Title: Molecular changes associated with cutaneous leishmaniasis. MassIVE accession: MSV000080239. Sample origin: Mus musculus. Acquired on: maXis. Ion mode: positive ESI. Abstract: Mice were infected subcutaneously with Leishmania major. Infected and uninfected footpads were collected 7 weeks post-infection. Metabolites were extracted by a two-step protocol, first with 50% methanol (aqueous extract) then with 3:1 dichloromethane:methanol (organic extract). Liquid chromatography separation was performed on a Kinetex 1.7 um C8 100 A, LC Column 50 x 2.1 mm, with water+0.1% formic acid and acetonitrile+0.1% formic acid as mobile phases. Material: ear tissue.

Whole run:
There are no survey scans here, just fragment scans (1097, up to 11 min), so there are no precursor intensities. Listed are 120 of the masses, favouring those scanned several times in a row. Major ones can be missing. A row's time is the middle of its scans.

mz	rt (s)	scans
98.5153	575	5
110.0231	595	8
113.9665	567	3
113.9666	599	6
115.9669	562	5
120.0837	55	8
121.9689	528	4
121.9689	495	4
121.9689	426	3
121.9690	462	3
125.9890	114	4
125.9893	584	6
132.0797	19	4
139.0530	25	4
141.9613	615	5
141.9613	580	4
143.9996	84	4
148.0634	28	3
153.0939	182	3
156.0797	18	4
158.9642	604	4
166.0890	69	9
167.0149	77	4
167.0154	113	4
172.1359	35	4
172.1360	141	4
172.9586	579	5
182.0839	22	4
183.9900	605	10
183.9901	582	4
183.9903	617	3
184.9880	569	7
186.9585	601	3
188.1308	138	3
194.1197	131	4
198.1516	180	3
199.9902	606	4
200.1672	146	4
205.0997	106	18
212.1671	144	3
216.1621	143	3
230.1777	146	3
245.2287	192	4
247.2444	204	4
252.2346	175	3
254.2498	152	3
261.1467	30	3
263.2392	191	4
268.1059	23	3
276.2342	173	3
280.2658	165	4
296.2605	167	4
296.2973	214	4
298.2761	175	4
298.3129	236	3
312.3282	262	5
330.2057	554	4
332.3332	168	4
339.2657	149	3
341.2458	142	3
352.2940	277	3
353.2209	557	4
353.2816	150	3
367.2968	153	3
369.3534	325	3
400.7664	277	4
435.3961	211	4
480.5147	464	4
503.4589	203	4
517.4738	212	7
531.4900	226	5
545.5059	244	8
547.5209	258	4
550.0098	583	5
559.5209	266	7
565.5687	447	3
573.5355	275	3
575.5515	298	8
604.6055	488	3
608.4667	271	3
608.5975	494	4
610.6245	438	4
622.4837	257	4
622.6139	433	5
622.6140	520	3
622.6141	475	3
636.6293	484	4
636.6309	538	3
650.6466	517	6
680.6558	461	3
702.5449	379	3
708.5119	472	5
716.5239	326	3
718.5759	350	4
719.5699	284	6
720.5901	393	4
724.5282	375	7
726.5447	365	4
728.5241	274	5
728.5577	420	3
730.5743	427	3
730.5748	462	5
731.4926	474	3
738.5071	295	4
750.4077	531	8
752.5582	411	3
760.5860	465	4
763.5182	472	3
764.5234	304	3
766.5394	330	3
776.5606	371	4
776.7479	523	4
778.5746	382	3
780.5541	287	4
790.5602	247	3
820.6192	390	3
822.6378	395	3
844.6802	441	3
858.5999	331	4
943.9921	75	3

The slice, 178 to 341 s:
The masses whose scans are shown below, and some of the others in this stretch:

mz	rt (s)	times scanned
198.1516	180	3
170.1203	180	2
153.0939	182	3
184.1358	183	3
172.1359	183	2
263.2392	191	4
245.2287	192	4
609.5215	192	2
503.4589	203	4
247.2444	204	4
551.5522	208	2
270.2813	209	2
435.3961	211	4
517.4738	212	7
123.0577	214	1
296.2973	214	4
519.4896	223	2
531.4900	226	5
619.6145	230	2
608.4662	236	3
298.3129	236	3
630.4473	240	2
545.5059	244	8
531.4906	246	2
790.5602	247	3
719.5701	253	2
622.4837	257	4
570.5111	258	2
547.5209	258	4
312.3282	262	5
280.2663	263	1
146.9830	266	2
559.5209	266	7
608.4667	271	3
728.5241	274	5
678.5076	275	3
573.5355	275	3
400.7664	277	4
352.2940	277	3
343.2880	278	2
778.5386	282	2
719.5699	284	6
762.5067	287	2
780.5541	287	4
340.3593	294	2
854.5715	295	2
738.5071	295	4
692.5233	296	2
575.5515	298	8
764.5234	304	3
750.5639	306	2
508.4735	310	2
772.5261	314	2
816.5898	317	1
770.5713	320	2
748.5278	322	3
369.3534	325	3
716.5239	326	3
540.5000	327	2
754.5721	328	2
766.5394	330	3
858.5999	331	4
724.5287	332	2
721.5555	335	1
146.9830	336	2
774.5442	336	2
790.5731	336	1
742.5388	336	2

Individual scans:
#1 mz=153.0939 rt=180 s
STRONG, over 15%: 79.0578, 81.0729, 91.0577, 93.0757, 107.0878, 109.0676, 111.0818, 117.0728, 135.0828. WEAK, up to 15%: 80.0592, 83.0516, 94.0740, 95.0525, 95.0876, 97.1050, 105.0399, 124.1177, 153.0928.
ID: Neutral losses: H2O to 135.0828, 2 H2O to 117.0728, CH2O2 to 107.0878. Low-mass fragments fit 111.0818 C7H11O+.

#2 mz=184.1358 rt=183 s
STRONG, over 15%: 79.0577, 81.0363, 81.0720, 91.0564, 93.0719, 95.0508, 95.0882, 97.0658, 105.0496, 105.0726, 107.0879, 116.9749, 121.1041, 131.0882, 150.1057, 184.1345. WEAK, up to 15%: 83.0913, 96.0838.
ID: Neutral losses: C3H9NO2 to 93.0719. Low-mass fragments fit 97.0658 C6H9O+.

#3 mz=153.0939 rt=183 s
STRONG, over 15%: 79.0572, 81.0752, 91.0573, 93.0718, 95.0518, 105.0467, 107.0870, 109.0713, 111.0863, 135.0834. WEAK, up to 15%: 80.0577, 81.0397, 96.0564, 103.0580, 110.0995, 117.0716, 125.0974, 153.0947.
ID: Neutral losses: H2O to 135.0834, C2H4O2 to 93.0718. Low-mass fragments fit 125.0974 C8H13O+.

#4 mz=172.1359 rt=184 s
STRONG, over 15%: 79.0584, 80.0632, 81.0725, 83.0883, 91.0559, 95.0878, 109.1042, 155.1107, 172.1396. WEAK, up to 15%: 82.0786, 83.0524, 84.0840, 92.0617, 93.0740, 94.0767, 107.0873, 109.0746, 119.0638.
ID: Neutral losses: NH3 to 155.1107, C3H9NO2 to 81.0725.

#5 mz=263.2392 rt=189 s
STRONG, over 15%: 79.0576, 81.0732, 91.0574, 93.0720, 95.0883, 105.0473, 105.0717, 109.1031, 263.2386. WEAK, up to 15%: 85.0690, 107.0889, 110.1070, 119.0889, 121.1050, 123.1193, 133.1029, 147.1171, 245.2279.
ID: Composition C18H31O+; not identified further. Some main peaks are unassigned, so the spectrum may be mixed.

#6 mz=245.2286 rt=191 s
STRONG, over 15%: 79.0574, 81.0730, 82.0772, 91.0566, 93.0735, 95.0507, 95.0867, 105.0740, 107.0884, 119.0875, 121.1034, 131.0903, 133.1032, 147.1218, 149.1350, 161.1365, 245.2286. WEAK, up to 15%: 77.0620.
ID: Low-mass fragments fit 95.0867 C7H11+.

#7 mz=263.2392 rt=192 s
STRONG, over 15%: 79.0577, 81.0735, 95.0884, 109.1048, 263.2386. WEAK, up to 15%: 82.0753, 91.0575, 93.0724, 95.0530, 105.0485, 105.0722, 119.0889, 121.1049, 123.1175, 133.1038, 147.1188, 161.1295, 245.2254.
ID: Composition C18H31O+; not identified further. A better scan would help confirm this. Some main peaks are unassigned, so the spectrum may be mixed.

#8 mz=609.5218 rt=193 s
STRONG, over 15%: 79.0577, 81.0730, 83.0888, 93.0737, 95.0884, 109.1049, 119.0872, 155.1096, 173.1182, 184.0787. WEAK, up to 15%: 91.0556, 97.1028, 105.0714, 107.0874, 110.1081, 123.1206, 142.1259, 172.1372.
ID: Low-mass fragments fit 91.0556 C7H7+.

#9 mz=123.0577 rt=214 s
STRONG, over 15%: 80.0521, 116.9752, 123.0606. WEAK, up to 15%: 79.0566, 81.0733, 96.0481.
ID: Neutral losses: HCN to 96.0481, HNCO to 80.0521.

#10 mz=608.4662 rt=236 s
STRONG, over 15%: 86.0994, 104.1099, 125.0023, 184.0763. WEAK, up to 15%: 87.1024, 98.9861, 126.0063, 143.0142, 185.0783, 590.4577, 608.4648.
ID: C32H66NO7P, seen as [M+H]+: LPC 24:0. Class: lysophosphatidylcholine.
Assigned peaks:
- 608.4648: precursor
- 184.0763: C12H10NO+

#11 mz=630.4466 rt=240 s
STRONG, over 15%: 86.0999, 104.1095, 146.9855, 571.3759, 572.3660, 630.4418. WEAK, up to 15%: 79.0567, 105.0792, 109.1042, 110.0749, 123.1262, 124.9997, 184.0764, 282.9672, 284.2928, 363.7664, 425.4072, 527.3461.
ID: Elutes with scan 10, and the two masses fit one molecule, C32H66NO7P, as [M+H]+ there and [M+Na]+ here. That would make the ion C32H66NNaO7P+.

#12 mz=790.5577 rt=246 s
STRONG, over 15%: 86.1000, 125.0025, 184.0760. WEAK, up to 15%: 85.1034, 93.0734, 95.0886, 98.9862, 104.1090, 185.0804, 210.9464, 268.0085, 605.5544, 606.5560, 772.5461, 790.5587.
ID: Tentatively the lipid PC 34:2;O2 (C42H80NO10P, [M+H]+). (p = 0.62).
Assigned peaks:
- 790.5587: precursor
- 184.0760: C12H10NO+

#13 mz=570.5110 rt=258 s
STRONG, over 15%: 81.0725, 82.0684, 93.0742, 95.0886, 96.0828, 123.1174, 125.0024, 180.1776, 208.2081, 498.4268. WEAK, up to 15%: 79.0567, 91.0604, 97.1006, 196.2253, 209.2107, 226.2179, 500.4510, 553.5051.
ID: Tentative composition C34H68NO5+. Some main peaks are unassigned, so the spectrum may be mixed.

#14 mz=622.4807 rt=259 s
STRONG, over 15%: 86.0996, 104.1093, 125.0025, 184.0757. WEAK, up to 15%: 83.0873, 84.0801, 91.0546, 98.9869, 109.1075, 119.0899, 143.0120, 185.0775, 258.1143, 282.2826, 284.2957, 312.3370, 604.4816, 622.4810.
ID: Composition C33H69NO7P+; not identified further. (p = 0.93). Class: Glycerophospholipids.
Assigned peaks:
- 622.4810: precursor
- 284.2957: C18H38NO+
- 184.0757: C12H10NO+
- 91.0546: C7H7+

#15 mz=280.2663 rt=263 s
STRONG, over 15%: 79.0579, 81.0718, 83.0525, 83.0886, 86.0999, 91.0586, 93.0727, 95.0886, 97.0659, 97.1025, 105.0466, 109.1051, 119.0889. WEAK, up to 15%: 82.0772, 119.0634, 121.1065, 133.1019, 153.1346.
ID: Low-mass fragments fit 97.1025 C7H13+, 97.0659 C6H9O+.

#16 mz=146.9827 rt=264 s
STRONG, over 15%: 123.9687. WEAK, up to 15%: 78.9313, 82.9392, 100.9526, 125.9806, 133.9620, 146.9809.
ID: Reads as inorganic or metal-containing ion. A better scan would help confirm this. (p = 0.76)

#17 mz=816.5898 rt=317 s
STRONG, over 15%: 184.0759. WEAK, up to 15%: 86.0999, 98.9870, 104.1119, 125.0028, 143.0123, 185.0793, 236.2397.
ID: Tentative composition C46H84NNaO7P+. (p = 0.57).
Assigned peaks:
- 184.0759: C12H10NO+

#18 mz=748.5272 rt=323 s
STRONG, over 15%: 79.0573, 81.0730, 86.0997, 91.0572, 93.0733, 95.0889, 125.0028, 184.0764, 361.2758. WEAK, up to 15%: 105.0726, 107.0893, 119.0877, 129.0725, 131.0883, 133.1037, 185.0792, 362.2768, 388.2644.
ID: Composition C43H75NO7P+; not identified further. Some main peaks are unassigned, so the spectrum may be mixed.

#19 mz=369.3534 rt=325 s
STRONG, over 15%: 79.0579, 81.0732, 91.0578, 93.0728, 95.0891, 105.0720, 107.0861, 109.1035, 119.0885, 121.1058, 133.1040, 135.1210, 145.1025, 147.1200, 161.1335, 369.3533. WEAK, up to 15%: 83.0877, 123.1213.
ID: Tentative composition C27H45+. A better scan would help confirm this. Some main peaks are unassigned, so the spectrum may be mixed.

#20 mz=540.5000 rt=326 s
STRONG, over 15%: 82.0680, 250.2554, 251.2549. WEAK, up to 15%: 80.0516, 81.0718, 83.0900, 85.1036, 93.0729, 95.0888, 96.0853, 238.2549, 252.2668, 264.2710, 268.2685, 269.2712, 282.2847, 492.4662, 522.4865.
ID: Composition C33H66NO4+; not identified further. A better scan would help confirm this. Some main peaks are unassigned, so the spectrum may be mixed.

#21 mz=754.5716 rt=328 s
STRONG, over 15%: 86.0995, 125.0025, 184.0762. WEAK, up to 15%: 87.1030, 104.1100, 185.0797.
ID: Tentative composition C43H81NO7P+. (p = 0.66).
Assigned peaks:
- 184.0762: C12H10NO+

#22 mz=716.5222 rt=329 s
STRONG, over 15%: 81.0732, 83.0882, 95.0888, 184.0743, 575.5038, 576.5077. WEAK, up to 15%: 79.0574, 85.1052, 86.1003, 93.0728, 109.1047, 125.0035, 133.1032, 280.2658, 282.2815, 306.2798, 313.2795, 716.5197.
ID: Tentative composition C39H75NO8P+. (p = 0.86). Class: Glycerophospholipids. A better scan would help confirm this.
Assigned peaks:
- 716.5197: precursor
- 575.5038: C37H67O4+
- 306.2798: C20H36NO+
- 282.2815: C18H36NO+
- 280.2658: C18H34NO+
- 184.0743: C5H15NO4P+

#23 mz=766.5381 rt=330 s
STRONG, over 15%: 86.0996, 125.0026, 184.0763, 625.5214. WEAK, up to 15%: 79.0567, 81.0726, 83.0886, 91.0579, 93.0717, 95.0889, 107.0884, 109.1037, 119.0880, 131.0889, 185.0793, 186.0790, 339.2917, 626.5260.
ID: Composition C43H77NO8P+; not identified further. (p = 0.97). Class: Glycerophospholipids. A better scan would help confirm this.
Assigned peaks:
- 625.5214: C41H69O4+
- 339.2917: C21H39O3+
- 184.0763: C12H10NO+

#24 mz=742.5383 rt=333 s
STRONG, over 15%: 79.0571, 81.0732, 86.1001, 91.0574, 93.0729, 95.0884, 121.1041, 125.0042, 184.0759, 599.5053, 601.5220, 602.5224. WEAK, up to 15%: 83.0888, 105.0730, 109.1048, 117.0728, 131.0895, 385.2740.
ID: Composition C41H77NO8P+; not identified further. A better scan would help confirm this. Some main peaks are unassigned, so the spectrum may be mixed.

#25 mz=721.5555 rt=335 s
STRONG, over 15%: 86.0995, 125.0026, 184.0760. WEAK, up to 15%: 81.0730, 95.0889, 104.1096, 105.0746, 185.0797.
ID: Tentatively the lipid PC 31:0 (C39H78NO8P, [M+H]+). The selected precursor is its M+1 isotope peak. (p = 0.63)

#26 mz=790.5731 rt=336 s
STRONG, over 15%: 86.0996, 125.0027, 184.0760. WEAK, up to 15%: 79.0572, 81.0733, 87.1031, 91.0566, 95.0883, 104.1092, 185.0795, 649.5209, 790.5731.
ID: Lipid PC O-38:7 (C46H80NO7P, [M+H]+); chains and positions are not fixed. (p = 0.94).
Assigned peaks:
- 790.5731: precursor
- 184.0760: C12H10NO+

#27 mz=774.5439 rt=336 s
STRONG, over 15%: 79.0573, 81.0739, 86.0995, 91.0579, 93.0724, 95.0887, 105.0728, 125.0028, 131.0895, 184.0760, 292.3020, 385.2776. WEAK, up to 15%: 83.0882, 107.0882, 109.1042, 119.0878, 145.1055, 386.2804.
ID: Composition C45H77NO7P+; not identified further. Some main peaks are unassigned, so the spectrum may be mixed.

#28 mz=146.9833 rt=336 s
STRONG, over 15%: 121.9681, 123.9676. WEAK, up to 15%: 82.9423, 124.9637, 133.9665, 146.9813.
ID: Reads as inorganic or metal-containing ion. (p = 0.80)

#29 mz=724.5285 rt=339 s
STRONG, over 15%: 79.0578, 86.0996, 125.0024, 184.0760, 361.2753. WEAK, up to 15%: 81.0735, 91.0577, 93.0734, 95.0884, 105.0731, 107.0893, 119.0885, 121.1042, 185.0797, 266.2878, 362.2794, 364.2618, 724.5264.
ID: Composition C41H75NO7P+; not identified further. (p = 0.97). Class: Glycerophospholipids. A better scan would help confirm this.
Assigned peaks:
- 724.5264: precursor
- 361.2753: C23H37O3+
- 184.0760: C12H10NO+

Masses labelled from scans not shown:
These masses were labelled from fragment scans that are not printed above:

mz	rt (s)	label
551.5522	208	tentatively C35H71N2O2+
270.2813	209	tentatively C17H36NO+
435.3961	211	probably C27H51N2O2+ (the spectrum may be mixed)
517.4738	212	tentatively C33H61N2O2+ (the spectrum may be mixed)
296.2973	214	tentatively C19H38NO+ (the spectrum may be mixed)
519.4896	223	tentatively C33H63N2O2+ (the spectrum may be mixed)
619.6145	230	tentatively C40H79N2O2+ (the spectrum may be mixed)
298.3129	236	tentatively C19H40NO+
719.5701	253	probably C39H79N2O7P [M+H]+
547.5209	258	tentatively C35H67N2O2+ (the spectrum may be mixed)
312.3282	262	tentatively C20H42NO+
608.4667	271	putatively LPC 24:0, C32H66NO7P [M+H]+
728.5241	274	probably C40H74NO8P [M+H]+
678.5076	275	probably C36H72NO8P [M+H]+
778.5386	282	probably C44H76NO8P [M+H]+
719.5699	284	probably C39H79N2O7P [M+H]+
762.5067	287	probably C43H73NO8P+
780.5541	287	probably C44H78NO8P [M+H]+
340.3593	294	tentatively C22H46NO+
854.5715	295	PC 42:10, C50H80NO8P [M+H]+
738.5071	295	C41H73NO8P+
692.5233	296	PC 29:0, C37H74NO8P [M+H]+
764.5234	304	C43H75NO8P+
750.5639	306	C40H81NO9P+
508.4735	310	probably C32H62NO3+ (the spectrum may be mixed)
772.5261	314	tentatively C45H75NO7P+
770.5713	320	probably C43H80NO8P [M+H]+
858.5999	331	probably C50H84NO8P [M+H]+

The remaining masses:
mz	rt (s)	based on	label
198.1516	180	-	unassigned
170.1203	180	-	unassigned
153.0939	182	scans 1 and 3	unassigned
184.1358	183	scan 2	unassigned
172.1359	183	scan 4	unassigned
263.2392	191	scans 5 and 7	probably C18H31O+ (the spectrum may be mixed)
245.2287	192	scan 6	unassigned
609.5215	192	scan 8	unassigned
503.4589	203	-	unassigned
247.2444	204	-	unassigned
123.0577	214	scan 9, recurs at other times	unassigned (perhaps background, or a peak's tail)
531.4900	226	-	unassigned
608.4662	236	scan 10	putatively LPC 24:0, C32H66NO7P [M+H]+
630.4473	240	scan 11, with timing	probably [M+Na]+ of the molecule that gives 608.4662 (putatively LPC 24:0)
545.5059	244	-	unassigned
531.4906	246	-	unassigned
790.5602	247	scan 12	tentatively PC 34:2;O2, C42H80NO10P [M+H]+
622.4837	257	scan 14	C33H69NO7P+
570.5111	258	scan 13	tentatively C34H68NO5+ (the spectrum may be mixed)
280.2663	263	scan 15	unassigned
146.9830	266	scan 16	probably an inorganic or metal-containing ion
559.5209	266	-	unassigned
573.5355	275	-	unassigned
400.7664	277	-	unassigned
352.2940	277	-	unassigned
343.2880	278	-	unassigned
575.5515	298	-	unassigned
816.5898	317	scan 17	tentatively C46H84NNaO7P+
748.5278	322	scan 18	probably C43H75NO7P+ (the spectrum may be mixed)
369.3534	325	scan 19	tentatively C27H45+ (the spectrum may be mixed)
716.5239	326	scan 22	tentatively C39H75NO8P+
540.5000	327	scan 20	probably C33H66NO4+ (the spectrum may be mixed)
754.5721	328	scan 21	tentatively C43H81NO7P+
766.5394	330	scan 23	probably C43H77NO8P+
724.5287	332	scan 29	probably C41H75NO7P+
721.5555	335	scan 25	perhaps an isotope peak of C39H79NO8P+
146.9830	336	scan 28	probably an inorganic or metal-containing ion
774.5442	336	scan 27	probably C45H77NO7P+ (the spectrum may be mixed)
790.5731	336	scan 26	PC O-38:7, C46H80NO7P [M+H]+
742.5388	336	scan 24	probably C41H77NO8P+ (the spectrum may be mixed)

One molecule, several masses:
- At 236 s, 2 masses probably come from one molecule, putatively LPC 24:0 (C32H66NO7P): 608.4662 [M+H]+ and 630.4473 [M+Na]+.